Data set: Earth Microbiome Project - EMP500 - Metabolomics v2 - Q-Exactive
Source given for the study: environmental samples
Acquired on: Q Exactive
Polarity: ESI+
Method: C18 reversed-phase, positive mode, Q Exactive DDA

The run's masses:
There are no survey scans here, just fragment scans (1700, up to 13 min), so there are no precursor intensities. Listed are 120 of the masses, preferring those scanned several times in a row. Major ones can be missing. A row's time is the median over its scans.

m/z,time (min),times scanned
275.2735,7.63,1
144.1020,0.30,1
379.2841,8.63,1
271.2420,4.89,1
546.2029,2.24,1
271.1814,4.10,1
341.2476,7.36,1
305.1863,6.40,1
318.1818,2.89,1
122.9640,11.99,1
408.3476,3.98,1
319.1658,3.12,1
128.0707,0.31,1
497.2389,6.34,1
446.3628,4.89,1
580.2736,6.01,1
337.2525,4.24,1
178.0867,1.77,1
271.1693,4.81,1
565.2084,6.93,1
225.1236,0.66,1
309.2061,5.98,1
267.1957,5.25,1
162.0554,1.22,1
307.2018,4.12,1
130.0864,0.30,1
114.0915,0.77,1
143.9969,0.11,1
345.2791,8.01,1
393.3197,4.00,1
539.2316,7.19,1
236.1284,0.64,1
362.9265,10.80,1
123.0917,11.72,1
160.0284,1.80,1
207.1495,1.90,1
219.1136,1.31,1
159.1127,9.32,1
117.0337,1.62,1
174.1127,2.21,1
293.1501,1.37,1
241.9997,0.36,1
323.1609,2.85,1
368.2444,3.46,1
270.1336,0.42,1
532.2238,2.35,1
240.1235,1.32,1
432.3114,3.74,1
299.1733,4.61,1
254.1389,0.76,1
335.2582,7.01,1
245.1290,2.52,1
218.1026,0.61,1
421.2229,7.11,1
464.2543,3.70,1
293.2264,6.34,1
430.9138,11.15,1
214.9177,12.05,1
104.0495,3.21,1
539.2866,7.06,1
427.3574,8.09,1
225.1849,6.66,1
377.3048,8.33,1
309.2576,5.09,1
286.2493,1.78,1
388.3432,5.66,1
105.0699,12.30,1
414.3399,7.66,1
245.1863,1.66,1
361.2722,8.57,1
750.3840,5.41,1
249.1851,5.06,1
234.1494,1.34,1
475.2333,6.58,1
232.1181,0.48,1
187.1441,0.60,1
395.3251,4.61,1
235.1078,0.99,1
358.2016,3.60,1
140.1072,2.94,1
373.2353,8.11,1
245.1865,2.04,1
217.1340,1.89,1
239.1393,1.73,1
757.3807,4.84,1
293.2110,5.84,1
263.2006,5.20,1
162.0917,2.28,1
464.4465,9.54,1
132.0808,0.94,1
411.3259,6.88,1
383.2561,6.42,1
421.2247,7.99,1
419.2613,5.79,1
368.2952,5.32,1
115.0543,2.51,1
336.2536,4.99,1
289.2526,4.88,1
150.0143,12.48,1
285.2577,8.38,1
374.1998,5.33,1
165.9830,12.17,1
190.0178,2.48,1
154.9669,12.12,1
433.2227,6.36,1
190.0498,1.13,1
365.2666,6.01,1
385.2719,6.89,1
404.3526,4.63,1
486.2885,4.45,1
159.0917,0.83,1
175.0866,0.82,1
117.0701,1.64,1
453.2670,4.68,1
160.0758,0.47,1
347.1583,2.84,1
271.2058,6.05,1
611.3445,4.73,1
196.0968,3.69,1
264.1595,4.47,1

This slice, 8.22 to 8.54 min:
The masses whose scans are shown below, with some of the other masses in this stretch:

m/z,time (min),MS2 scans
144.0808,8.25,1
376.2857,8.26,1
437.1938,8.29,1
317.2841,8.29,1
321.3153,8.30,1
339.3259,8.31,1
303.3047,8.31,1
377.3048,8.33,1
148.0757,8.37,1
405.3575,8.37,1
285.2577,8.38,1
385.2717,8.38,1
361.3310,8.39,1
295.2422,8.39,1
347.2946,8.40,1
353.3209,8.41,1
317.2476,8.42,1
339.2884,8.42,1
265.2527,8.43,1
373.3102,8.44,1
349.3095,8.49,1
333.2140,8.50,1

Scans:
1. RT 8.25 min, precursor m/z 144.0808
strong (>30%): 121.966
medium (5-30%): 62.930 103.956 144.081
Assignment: Likely inorganic or metal-containing ion.

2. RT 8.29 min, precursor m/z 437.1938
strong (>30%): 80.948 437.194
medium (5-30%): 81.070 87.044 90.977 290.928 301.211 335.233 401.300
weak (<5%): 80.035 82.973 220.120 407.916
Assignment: Composition C24H30NaO6+; not identified further. This ion alone may not settle the call.

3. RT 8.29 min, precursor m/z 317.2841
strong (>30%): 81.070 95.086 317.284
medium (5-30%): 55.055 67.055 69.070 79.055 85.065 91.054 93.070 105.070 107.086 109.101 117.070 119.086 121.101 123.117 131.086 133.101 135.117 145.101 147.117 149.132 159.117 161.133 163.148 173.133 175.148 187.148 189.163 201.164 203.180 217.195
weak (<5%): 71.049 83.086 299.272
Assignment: A weak lead: FA 22:3, C22H38O2, [M+H-H2O]+.
Peaks:
  55.055 C4H7+
  67.055 C5H7+
  69.070 C5H9+
  71.049 C4H7O+
  79.055 C6H7+
  81.070 C6H9+
  83.086 C6H11+
  85.065 C5H9O+
  91.054 C7H7+
  93.070 C7H9+
  95.086 C7H11+
  105.070 C8H9+
  107.086 C8H11+
  109.101 C8H13+
  117.070 C9H9+
  119.086 C9H11+
  123.117 C9H15+
  131.086 C10H11+
  133.101 C10H13+
  135.117 C10H15+
  145.101 C11H13+
  147.117 C11H15+
  149.132 C11H17+
  159.117 C12H15+
  161.133 C12H17+
  163.148 C12H19+
  173.133 C13H17+
  175.148 C13H19+
  187.148 C14H19+
  189.163 C14H21+
  201.164 C15H21+
  203.180 C15H23+
  217.195 C16H25+
  317.284 precursor

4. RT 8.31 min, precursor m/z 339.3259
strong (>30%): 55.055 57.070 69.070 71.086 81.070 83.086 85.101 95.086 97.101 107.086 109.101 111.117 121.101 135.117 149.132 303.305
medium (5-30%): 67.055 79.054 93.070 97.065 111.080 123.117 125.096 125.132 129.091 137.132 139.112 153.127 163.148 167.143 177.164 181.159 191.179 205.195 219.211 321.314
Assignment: C22H43O2+; most likely C22H44O3 as [M+H-H2O]+. No structure assigned.
Peaks:
  55.055 C4H7+
  57.070 C4H9+
  67.055 C5H7+
  69.070 C5H9+
  71.086 C5H11+
  79.054 C6H7+
  81.070 C6H9+
  83.086 C6H11+
  85.101 C6H13+
  93.070 C7H9+
  95.086 C7H11+
  97.065 C6H9O+
  97.101 C7H13+
  107.086 C8H11+
  109.101 C8H13+
  111.080 C7H11O+
  111.117 C8H15+
  123.117 C9H15+
  125.096 C8H13O+
  125.132 C9H17+
  129.091 C7H13O2+
  135.117 C10H15+
  137.132 C10H17+
  139.112 C9H15O+
  149.132 C11H17+
  153.127 C10H17O+
  163.148 C12H19+
  167.143 C11H19O+
  177.164 C13H21+
  181.159 C12H21O+
  303.305 C22H39+

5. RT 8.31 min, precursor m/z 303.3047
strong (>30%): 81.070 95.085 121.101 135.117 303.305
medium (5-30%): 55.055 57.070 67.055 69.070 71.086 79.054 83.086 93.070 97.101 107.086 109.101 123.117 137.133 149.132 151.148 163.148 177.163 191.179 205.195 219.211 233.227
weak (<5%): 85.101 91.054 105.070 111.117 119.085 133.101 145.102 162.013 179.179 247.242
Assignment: Composition C22H39+; not identified further.
Peaks:
  55.055 C4H7+
  57.070 C4H9+
  67.055 C5H7+
  69.070 C5H9+
  71.086 C5H11+
  79.054 C6H7+
  81.070 C6H9+
  83.086 C6H11+
  85.101 C6H13+
  91.054 C7H7+
  93.070 C7H9+
  95.085 C7H11+
  97.101 C7H13+
  105.070 C8H9+
  107.086 C8H11+
  109.101 C8H13+
  111.117 C8H15+
  119.085 C9H11+
  123.117 C9H15+
  133.101 C10H13+
  135.117 C10H15+
  137.133 C10H17+
  149.132 C11H17+
  151.148 C11H19+
  163.148 C12H19+
  177.163 C13H21+
  179.179 C13H23+
  191.179 C14H23+
  205.195 C15H25+
  219.211 C16H27+
  233.227 C17H29+
  247.242 C18H31+
  303.305 precursor

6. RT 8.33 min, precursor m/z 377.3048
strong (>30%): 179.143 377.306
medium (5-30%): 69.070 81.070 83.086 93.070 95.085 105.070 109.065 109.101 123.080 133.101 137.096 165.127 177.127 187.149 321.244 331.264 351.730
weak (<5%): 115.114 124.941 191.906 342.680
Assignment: C24H41O3+; most likely C24H40O3 as [M+H]+. No structure assigned.
Ranked candidates for C24H40O3 [M+H]+:
  0.16 CCCCCc1oc(C=CCCCCCCCCC(=O)OCC)c(C)c1C (in silico)
  0.84 something else
Peaks:
  69.070 C5H9+
  81.070 C6H9+
  83.086 C6H11+
  93.070 C7H9+
  95.085 C7H11+
  105.070 C8H9+
  109.065 C7H9O+
  109.101 C8H13+
  123.080 C8H11O+
  133.101 C10H13+
  137.096 C9H13O+
  165.127 C11H17O+
  177.127 C12H17O+
  179.143 C12H19O+
  331.264 C22H35O2+
  377.306 precursor

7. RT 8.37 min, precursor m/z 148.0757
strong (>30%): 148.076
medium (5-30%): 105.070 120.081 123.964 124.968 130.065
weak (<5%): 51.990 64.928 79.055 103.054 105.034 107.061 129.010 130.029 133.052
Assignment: Tentatively 3-methyl-2-oxindole, CC1C(O)=Nc2ccccc21 or a related isomer (C9H9NO, [M+H]+).
Ranked candidates for C9H9NO [M+H]+:
  0.15 3-methyl-2-oxindole, CC1C(O)=Nc2ccccc21
  0.04 2-isocyanato-1,3-dimethylbenzene, Cc1cccc(C)c1N=C=O
  0.04 2,3-dimethylphenyl isocyanate, Cc1cccc(N=C=O)c1C
  0.04 1-isocyanatoethylbenzene, CC(N=C=O)c1ccccc1
  0.73 something else
Peaks:
  79.055 C6H7+
  103.054 C8H7+
  105.034 C7H5O+
  105.070 C8H9+
  120.081 C8H10N+
  130.065 C9H8N+
  133.052 C8H7NO+•
  148.076 precursor

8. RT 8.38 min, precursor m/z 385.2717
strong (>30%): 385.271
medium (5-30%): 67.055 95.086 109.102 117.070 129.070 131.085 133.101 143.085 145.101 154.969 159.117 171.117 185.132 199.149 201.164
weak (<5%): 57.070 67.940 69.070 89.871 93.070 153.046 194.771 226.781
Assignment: Composition C23H38NaO3+; not identified further. This ion alone may not settle the call.
Peaks:
  57.070 C4H9+
  67.055 C5H7+
  69.070 C5H9+
  93.070 C7H9+
  95.086 C7H11+
  109.102 C8H13+
  117.070 C9H9+
  129.070 C10H9+
  131.085 C10H11+
  133.101 C10H13+
  143.085 C11H11+
  145.101 C11H13+
  159.117 C12H15+
  171.117 C13H15+
  185.132 C14H17+
  199.149 C15H19+
  201.164 C15H21+
  385.271 precursor

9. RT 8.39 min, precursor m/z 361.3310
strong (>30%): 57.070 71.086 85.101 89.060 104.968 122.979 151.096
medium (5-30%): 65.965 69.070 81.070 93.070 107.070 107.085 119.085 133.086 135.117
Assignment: Tentatively 2-[2-(2-pentadecoxyethoxy)ethoxy]ethanol, CCCCCCCCCCCCCCCOCCOCCOCCO or a related isomer (C21H44O4, [M+H]+).
Peaks:
  57.070 C4H9+
  69.070 C5H9+
  71.086 C5H11+
  81.070 C6H9+
  85.101 C6H13+
  93.070 C7H9+
  107.070 C4H11O3+
  107.085 C8H11+
  135.117 C10H15+
  151.096 C6H15O4+

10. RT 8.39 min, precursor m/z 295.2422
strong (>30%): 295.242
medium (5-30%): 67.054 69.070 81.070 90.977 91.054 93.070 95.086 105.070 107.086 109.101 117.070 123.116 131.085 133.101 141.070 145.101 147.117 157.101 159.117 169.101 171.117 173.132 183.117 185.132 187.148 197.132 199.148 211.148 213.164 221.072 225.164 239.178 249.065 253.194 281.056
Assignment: Composition C22H31+; not identified further.
Peaks:
  67.054 C5H7+
  69.070 C5H9+
  81.070 C6H9+
  91.054 C7H7+
  93.070 C7H9+
  95.086 C7H11+
  105.070 C8H9+
  107.086 C8H11+
  109.101 C8H13+
  117.070 C9H9+
  123.116 C9H15+
  131.085 C10H11+
  133.101 C10H13+
  141.070 C11H9+
  145.101 C11H13+
  147.117 C11H15+
  157.101 C12H13+
  159.117 C12H15+
  169.101 C13H13+
  171.117 C13H15+
  173.132 C13H17+
  183.117 C14H15+
  185.132 C14H17+
  187.148 C14H19+
  197.132 C15H17+
  199.148 C15H19+
  211.148 C16H19+
  213.164 C16H21+
  225.164 C17H21+
  253.194 C19H25+
  295.242 precursor

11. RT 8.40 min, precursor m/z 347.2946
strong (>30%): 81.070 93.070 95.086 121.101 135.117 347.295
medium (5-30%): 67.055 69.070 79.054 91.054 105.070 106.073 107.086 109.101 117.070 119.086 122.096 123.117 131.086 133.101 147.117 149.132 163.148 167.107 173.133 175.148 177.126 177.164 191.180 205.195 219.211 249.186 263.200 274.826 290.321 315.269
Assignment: A weak lead: FA 22:4 methyl ester, C23H38O2, [M+H]+.
Peaks:
  67.055 C5H7+
  69.070 C5H9+
  79.054 C6H7+
  81.070 C6H9+
  91.054 C7H7+
  93.070 C7H9+
  95.086 C7H11+
  105.070 C8H9+
  107.086 C8H11+
  109.101 C8H13+
  117.070 C9H9+
  119.086 C9H11+
  123.117 C9H15+
  131.086 C10H11+
  133.101 C10H13+
  135.117 C10H15+
  147.117 C11H15+
  149.132 C11H17+
  163.148 C12H19+
  167.107 C10H15O2+
  173.133 C13H17+
  175.148 C13H19+
  177.164 C13H21+
  191.180 C14H23+
  205.195 C15H25+
  219.211 C16H27+
  249.186 C16H25O2+
  263.200 C17H27O2+
  347.295 precursor

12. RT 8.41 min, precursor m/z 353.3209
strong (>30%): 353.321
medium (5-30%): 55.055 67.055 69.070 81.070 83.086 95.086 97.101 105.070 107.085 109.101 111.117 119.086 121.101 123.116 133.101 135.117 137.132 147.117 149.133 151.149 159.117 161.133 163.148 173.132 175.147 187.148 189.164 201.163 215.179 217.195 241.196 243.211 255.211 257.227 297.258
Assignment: Ion formula probably C26H41+.
Peaks:
  55.055 C4H7+
  67.055 C5H7+
  69.070 C5H9+
  81.070 C6H9+
  83.086 C6H11+
  95.086 C7H11+
  97.101 C7H13+
  105.070 C8H9+
  107.085 C8H11+
  109.101 C8H13+
  111.117 C8H15+
  119.086 C9H11+
  123.116 C9H15+
  133.101 C10H13+
  135.117 C10H15+
  137.132 C10H17+
  147.117 C11H15+
  149.133 C11H17+
  151.149 C11H19+
  159.117 C12H15+
  161.133 C12H17+
  163.148 C12H19+
  173.132 C13H17+
  187.148 C14H19+
  189.164 C14H21+
  201.163 C15H21+
  215.179 C16H23+
  217.195 C16H25+
  243.211 C18H27+
  255.211 C19H27+
  257.227 C19H29+
  297.258 C22H33+
  353.321 precursor

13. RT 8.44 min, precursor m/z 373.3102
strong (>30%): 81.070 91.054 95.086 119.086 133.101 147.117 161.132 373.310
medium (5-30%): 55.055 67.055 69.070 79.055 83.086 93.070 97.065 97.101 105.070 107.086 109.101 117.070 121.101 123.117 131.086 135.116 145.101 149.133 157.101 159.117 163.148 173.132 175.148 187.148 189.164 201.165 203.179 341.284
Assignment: Composition C25H41O2+; not identified further.
Peaks:
  55.055 C4H7+
  67.055 C5H7+
  69.070 C5H9+
  79.055 C6H7+
  81.070 C6H9+
  83.086 C6H11+
  91.054 C7H7+
  93.070 C7H9+
  95.086 C7H11+
  97.065 C6H9O+
  97.101 C7H13+
  105.070 C8H9+
  107.086 C8H11+
  109.101 C8H13+
  117.070 C9H9+
  119.086 C9H11+
  123.117 C9H15+
  131.086 C10H11+
  133.101 C10H13+
  135.116 C10H15+
  145.101 C11H13+
  147.117 C11H15+
  149.133 C11H17+
  157.101 C12H13+
  159.117 C12H15+
  161.132 C12H17+
  163.148 C12H19+
  173.132 C13H17+
  175.148 C13H19+
  187.148 C14H19+
  189.164 C14H21+
  201.165 C15H21+
  203.179 C15H23+
  341.284 C24H37O+
  373.310 precursor

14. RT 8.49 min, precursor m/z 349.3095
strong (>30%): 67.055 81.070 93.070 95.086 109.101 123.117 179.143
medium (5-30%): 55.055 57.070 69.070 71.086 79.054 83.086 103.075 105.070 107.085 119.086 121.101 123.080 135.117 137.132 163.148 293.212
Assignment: Composition C23H41O2+; not identified further.
Peaks:
  55.055 C4H7+
  57.070 C4H9+
  67.055 C5H7+
  69.070 C5H9+
  71.086 C5H11+
  79.054 C6H7+
  81.070 C6H9+
  83.086 C6H11+
  93.070 C7H9+
  95.086 C7H11+
  103.075 C5H11O2+
  105.070 C8H9+
  107.085 C8H11+
  109.101 C8H13+
  119.086 C9H11+
  123.080 C8H11O+
  123.117 C9H15+
  135.117 C10H15+
  137.132 C10H17+
  163.148 C12H19+
  179.143 C12H19O+

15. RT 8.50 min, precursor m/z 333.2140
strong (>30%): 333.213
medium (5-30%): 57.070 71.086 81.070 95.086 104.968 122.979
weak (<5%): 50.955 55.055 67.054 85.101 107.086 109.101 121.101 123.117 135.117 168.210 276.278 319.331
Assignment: Fragments with one fitting formula: 135.117 C10H15+, 123.117 C9H15+, 109.101 C8H13+, 107.086 C8H11+, 95.086 C7H11+, 85.101 C6H13+, 81.070 C6H9+, 71.086 C5H11+, 67.054 C5H7+, 57.070 C4H9+, 55.055 C4H7+.

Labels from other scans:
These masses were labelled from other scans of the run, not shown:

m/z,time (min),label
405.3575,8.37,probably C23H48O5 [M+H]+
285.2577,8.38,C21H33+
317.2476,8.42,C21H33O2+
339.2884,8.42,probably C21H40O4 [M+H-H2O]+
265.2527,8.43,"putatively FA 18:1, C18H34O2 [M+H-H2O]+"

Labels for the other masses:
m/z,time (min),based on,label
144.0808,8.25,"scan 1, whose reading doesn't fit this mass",unassigned
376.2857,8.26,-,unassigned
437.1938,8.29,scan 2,probably C24H30NaO6+
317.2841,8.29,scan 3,"tentatively FA 22:3, C22H38O2 [M+H-H2O]+"
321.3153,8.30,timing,probably [M+H-2H2O]+ of the molecule that gives 339.3259 (C22H44O3)
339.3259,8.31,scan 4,probably C22H44O3 [M+H-H2O]+
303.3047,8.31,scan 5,C22H39+
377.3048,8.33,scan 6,probably C24H40O3 [M+H]+
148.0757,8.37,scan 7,"tentatively 3-methyl-2-oxindole or an isomer, C9H9NO [M+H]+"
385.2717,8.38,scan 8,probably C23H38NaO3+
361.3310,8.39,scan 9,"tentatively 2-[2-(2-pentadecoxyethoxy)ethoxy]ethanol or an isomer, C21H44O4 [M+H]+, usually a lab contaminant"
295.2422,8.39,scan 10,C22H31+
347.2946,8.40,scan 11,"tentatively FA 22:4 methyl ester, C23H38O2 [M+H]+"
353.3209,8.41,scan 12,tentatively C26H41+
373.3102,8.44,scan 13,C25H41O2+
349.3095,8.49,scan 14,C23H41O2+
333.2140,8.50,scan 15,unassigned

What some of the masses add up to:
- At 8.31 min, 2 masses probably come from one molecule, C22H44O3: 339.3259 [M+H-H2O]+ and 321.3153 [M+H-2H2O]+.